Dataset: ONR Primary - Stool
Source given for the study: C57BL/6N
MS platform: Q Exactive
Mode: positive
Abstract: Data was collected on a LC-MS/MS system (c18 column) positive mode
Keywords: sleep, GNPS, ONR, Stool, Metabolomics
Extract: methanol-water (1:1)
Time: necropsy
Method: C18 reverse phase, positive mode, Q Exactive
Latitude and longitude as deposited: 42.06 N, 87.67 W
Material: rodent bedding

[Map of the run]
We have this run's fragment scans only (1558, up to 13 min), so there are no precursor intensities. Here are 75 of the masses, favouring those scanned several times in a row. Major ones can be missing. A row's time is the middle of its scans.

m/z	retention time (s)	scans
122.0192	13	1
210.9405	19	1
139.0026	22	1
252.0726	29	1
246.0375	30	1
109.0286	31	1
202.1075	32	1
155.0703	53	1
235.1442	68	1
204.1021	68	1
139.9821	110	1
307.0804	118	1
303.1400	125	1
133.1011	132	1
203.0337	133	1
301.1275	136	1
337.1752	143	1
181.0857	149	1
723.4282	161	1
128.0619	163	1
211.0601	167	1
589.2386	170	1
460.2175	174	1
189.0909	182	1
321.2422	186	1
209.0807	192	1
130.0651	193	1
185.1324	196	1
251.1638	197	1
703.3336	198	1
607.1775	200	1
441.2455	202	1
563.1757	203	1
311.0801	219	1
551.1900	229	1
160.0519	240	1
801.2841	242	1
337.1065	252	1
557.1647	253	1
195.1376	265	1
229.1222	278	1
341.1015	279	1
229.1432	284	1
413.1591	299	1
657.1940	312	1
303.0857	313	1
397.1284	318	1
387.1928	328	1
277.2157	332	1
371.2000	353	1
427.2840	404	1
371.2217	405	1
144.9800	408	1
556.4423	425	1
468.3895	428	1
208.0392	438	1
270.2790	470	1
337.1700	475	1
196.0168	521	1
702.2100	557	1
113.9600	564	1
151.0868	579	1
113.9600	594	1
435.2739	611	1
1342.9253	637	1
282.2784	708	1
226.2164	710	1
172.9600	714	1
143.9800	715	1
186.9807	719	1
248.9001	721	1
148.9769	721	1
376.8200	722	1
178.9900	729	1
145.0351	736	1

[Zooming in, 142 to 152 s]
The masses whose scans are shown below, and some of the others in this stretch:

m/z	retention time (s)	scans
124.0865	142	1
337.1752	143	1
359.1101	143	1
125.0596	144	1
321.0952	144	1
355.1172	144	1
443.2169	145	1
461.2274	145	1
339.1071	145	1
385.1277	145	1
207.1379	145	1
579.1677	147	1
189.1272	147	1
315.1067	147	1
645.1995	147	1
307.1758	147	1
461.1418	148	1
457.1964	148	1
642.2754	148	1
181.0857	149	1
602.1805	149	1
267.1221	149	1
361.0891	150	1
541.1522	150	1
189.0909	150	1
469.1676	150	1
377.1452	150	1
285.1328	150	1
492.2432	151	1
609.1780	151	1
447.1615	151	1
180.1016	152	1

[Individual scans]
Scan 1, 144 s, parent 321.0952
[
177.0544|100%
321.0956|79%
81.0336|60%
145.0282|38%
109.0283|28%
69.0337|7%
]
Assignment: Composition C16H17O7+; not identified further. Estimated probability 0.94.
Peak formulas, by exact mass: 69.0337 = C4H5O+ | 81.0336 = C5H5O+ | 109.0283 = C6H5O2+ | 145.0282 = C9H5O2+ | 177.0544 = C10H9O3+ | 321.0956 = C16H17O7+ precursor

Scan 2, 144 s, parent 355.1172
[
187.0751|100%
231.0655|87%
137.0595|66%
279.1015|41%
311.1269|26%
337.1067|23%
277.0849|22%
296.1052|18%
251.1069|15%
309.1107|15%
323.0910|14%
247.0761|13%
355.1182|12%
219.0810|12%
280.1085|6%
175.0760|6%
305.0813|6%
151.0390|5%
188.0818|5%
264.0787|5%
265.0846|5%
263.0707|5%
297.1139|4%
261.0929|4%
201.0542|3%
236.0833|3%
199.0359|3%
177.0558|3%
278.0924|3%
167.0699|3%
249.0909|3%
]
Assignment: Composition C20H19O6+; not identified further. Estimated probability 1.00.
Peak formulas, by exact mass: 137.0595 = C8H9O2+ | 151.0390 = C8H7O3+ | 175.0760 = C11H11O2+ | 187.0751 = C12H11O2+ | 219.0810 = C16H11O+ | 231.0655 = C13H11O4+ | 247.0761 = C17H11O2+ | 251.1069 = C17H15O2+ | 263.0707 = C17H11O3+ | 277.0849 = C18H13O3+ | 279.1015 = C18H15O3+ | 296.1052 = C18H16O4+• | 305.0813 = C19H13O4+ | 311.1269 = C19H19O4+ | 323.0910 = C19H15O5+ | 337.1067 = C20H17O5+ | 355.1182 = C20H19O6+ precursor

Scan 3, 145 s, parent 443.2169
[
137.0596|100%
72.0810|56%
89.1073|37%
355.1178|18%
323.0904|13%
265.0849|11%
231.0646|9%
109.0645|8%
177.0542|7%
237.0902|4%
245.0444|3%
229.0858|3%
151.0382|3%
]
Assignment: Composition C24H31N2O6+; not identified further. Estimated probability 0.95.
Peak formulas, by exact mass: 72.0810 = C4H10N+ | 89.1073 = C4H13N2+ | 109.0645 = C7H9O+ | 137.0596 = C8H9O2+ | 177.0542 = C10H9O3+ | 231.0646 = C13H11O4+ | 265.0849 = C17H13O3+ | 355.1178 = C20H19O6+

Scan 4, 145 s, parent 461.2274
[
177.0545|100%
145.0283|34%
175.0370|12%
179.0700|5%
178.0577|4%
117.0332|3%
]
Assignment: Ion formula probably C24H33N2O7+. Another ion of the same compound would help confirm this. Estimated probability 0.84.
Peak formulas, by exact mass: 145.0283 = C9H5O2+ | 177.0545 = C10H9O3+ | 179.0700 = C10H11O3+

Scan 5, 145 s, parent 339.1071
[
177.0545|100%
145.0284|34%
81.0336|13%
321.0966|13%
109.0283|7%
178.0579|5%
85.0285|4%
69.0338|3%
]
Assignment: Composition C16H19O8+; not identified further. Estimated probability 1.00. Class: Cinnamic acids and derivatives.
Peak formulas, by exact mass: 81.0336 = C5H5O+ | 85.0285 = C4H5O2+ | 109.0283 = C6H5O2+ | 145.0284 = C9H5O2+ | 177.0545 = C10H9O3+ | 321.0966 = C16H17O7+

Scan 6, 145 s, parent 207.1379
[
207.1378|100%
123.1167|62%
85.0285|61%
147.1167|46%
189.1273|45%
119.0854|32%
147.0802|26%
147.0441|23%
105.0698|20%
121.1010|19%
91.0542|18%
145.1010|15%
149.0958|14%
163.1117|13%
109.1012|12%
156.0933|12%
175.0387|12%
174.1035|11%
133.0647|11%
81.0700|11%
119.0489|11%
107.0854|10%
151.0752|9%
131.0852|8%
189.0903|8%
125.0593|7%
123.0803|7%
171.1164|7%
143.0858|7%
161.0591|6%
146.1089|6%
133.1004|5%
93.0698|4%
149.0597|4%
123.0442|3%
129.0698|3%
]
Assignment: Composition C13H19O2+; not identified further. May be an in-source fragment. Estimated probability 0.99.
Peak formulas, by exact mass: 81.0700 = C6H9+ | 85.0285 = C4H5O2+ | 91.0542 = C7H7+ | 93.0698 = C7H9+ | 105.0698 = C8H9+ | 107.0854 = C8H11+ | 109.1012 = C8H13+ | 119.0489 = C8H7O+ | 119.0854 = C9H11+ | 121.1010 = C9H13+ | 123.0442 = C7H7O2+ | 123.0803 = C8H11O+ | 123.1167 = C9H15+ | 125.0593 = C7H9O2+ | 129.0698 = C10H9+ | 131.0852 = C10H11+ | 133.0647 = C9H9O+ | 133.1004 = C10H13+ | 143.0858 = C11H11+ | 145.1010 = C11H13+ | 146.1089 = C11H14+• | 147.0802 = C10H11O+ | 147.1167 = C11H15+ | 149.0597 = C9H9O2+ | 149.0958 = C10H13O+ | 151.0752 = C9H11O2+ | 156.0933 = C12H12+• | 163.1117 = C11H15O+ | 171.1164 = C13H15+ | 174.1035 = C12H14O+• | 189.1273 = C13H17O+ | 207.1378 = C13H19O2+ precursor

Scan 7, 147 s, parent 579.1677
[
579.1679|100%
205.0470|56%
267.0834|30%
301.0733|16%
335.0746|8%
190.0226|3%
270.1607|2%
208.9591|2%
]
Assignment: C25H32NaO14+; most likely C25H32O14 as [M+Na]+. No structure assigned. Estimated probability 0.92.
Peak formulas, by exact mass: 205.0470 = C9H10NaO4+ | 267.0834 = C11H16NaO6+ | 335.0746 = C14H16NaO8+ | 579.1679 = C25H32NaO14+ precursor
Candidates for C25H32O14 [M+Na]+, with the chance of each: 0.13 COc1cc(C(=O)OCC2OC(Oc3c(OC)cc(C(O)C(O)CO)cc3OC)C(O)C(O)C2O)ccc1O (in silico) | 0.87 something else

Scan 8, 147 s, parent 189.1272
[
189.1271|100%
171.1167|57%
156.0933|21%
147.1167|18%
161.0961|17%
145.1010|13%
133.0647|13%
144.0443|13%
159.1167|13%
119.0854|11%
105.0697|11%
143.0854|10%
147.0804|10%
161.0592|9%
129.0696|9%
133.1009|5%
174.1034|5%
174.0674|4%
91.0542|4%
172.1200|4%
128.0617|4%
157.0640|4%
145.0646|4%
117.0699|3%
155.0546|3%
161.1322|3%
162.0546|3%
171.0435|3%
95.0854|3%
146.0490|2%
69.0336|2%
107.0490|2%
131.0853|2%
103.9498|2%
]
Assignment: Composition C13H17O+; not identified further. Estimated probability 1.00.
Peak formulas, by exact mass: 91.0542 = C7H7+ | 95.0854 = C7H11+ | 105.0697 = C8H9+ | 117.0699 = C9H9+ | 119.0854 = C9H11+ | 129.0696 = C10H9+ | 133.0647 = C9H9O+ | 133.1009 = C10H13+ | 143.0854 = C11H11+ | 145.0646 = C10H9O+ | 145.1010 = C11H13+ | 147.0804 = C10H11O+ | 147.1167 = C11H15+ | 156.0933 = C12H12+• | 159.1167 = C12H15+ | 161.0961 = C11H13O+ | 161.1322 = C12H17+ | 171.1167 = C13H15+ | 189.1271 = C13H17O+ precursor

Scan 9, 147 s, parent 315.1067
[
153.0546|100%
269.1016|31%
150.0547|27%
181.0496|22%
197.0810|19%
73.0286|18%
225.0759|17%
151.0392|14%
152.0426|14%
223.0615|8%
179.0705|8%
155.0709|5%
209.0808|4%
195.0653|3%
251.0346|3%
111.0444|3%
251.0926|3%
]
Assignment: Ion formula probably C14H19O8+. Estimated probability 0.70.
Peak formulas, by exact mass: 73.0286 = C3H5O2+ | 151.0392 = C8H7O3+ | 153.0546 = C8H9O3+ | 155.0709 = C8H11O3+ | 179.0705 = C10H11O3+ | 181.0496 = C9H9O4+ | 197.0810 = C10H13O4+ | 225.0759 = C11H13O5+ | 269.1016 = C13H17O6+

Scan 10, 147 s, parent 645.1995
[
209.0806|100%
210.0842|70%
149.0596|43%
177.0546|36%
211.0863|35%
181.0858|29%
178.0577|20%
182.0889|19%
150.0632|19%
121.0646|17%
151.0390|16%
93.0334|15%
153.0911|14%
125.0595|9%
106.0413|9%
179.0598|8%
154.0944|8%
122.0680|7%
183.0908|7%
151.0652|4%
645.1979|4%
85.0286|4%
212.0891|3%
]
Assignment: Ion formula probably C28H37O17+. Another ion of the same compound would help confirm this. Estimated probability 0.77.
Peak formulas, by exact mass: 93.0334 = C6H5O+ | 121.0646 = C8H9O+ | 125.0595 = C7H9O2+ | 149.0596 = C9H9O2+ | 151.0390 = C8H7O3+ | 153.0911 = C9H13O2+ | 177.0546 = C10H9O3+ | 181.0858 = C10H13O3+ | 209.0806 = C11H13O4+ | 645.1979 = C28H37O17+ precursor

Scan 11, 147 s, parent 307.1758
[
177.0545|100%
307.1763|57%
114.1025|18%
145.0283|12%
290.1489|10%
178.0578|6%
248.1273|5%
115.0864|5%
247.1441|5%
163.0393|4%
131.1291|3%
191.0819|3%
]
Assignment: Neutral formula C15H22N4O3 ([M+H]+); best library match Feruloyl agmatine, SMILES COc1cc(C=CC(=O)NCCCCN=C(N)N)ccc1O. Regioisomers cannot be ruled out by MS2.
Peak formulas, by exact mass: 114.1025 = C5H12N3+ (*CCCCN=C(N)N) | 131.1291 = C5H15N4+ (*NCCCCN=C(N)N) | 145.0283 = C9H5O2+ | 177.0545 = C10H9O3+ feruloyl acylium | 307.1763 = C15H23N4O3+ precursor

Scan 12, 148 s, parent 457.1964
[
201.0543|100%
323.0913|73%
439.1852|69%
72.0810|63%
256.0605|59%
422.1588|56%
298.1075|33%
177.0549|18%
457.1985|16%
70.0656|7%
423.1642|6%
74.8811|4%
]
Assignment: C24H29N2O7+; most likely C24H28N2O7 as [M+H]+. No structure assigned. Estimated probability 0.93.
Peak formulas, by exact mass: 70.0656 = C4H8N+ | 72.0810 = C4H10N+ | 177.0549 = C10H9O3+ | 201.0543 = C12H9O3+ | 256.0605 = C14H10NO4+ | 298.1075 = C17H16NO4+ | 323.0913 = C19H15O5+ | 422.1588 = C24H24NO6+ | 439.1852 = C24H27N2O6+ | 457.1985 = C24H29N2O7+ precursor
Candidates for C24H28N2O7 [M+H]+, with the chance of each: 0.15 COc1cc(C2c3cc(O)c(OC)cc3C=C(C(=O)O)C2C(=O)NCCCCN)ccc1O (in silico) | 0.85 something else

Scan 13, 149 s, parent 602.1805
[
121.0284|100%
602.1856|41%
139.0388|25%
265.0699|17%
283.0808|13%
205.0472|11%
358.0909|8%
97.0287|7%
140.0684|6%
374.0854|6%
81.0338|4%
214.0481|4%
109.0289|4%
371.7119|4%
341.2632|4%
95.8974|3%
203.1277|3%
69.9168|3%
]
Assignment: Fragments with one fitting formula: 139.0388 C7H7O3+, 97.0287 C5H5O2+.

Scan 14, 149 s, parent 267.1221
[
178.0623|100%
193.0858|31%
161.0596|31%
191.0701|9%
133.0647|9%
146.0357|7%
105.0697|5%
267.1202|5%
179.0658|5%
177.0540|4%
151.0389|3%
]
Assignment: Composition C14H19O5+; not identified further. Estimated probability 0.99.
Peak formulas, by exact mass: 105.0697 = C8H9+ | 133.0647 = C9H9O+ | 161.0596 = C10H9O2+ | 177.0540 = C10H9O3+ | 178.0623 = C10H10O3+• | 191.0701 = C11H11O3+ | 193.0858 = C11H13O3+ | 267.1202 = C14H19O5+ precursor

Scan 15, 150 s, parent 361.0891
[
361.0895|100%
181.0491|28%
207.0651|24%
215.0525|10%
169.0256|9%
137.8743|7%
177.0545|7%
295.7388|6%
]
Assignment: Ion formula probably C16H18NaO8+. Estimated probability 0.53.
Peak formulas, by exact mass: 169.0256 = C9H6NaO2+ | 177.0545 = C10H9O3+ | 181.0491 = C9H9O4+ | 207.0651 = C11H11O4+ | 215.0525 = C7H12NaO6+ | 361.0895 = C16H18NaO8+ precursor

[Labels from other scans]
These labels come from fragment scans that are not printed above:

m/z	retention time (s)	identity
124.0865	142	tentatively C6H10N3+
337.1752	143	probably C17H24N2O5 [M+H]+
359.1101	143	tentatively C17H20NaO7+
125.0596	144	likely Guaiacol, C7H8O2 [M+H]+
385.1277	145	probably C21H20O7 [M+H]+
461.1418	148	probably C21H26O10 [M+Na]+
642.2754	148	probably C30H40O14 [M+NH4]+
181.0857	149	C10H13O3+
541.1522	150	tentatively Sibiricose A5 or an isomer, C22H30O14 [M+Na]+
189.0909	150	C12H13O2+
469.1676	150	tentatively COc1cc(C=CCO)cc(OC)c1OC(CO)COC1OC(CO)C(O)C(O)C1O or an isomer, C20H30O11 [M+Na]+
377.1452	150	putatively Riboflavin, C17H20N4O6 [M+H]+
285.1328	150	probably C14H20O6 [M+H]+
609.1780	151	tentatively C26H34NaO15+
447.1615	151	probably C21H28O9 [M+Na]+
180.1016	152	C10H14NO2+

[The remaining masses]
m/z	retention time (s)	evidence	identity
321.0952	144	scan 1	C16H17O7+
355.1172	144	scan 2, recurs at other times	C20H19O6+ (perhaps background, or a peak's tail)
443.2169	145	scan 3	C24H31N2O6+
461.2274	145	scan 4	tentatively C24H33N2O7+
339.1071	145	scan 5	C16H19O8+
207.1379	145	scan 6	C13H19O2+
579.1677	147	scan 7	probably C25H32O14 [M+Na]+
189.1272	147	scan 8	C13H17O+
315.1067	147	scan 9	tentatively C14H19O8+
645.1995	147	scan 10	tentatively C28H37O17+
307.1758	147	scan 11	putatively Feruloyl agmatine, C15H22N4O3 [M+H]+
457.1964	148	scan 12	probably C24H28N2O7 [M+H]+
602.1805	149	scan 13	no label
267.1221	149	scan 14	C14H19O5+
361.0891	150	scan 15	tentatively C16H18NaO8+
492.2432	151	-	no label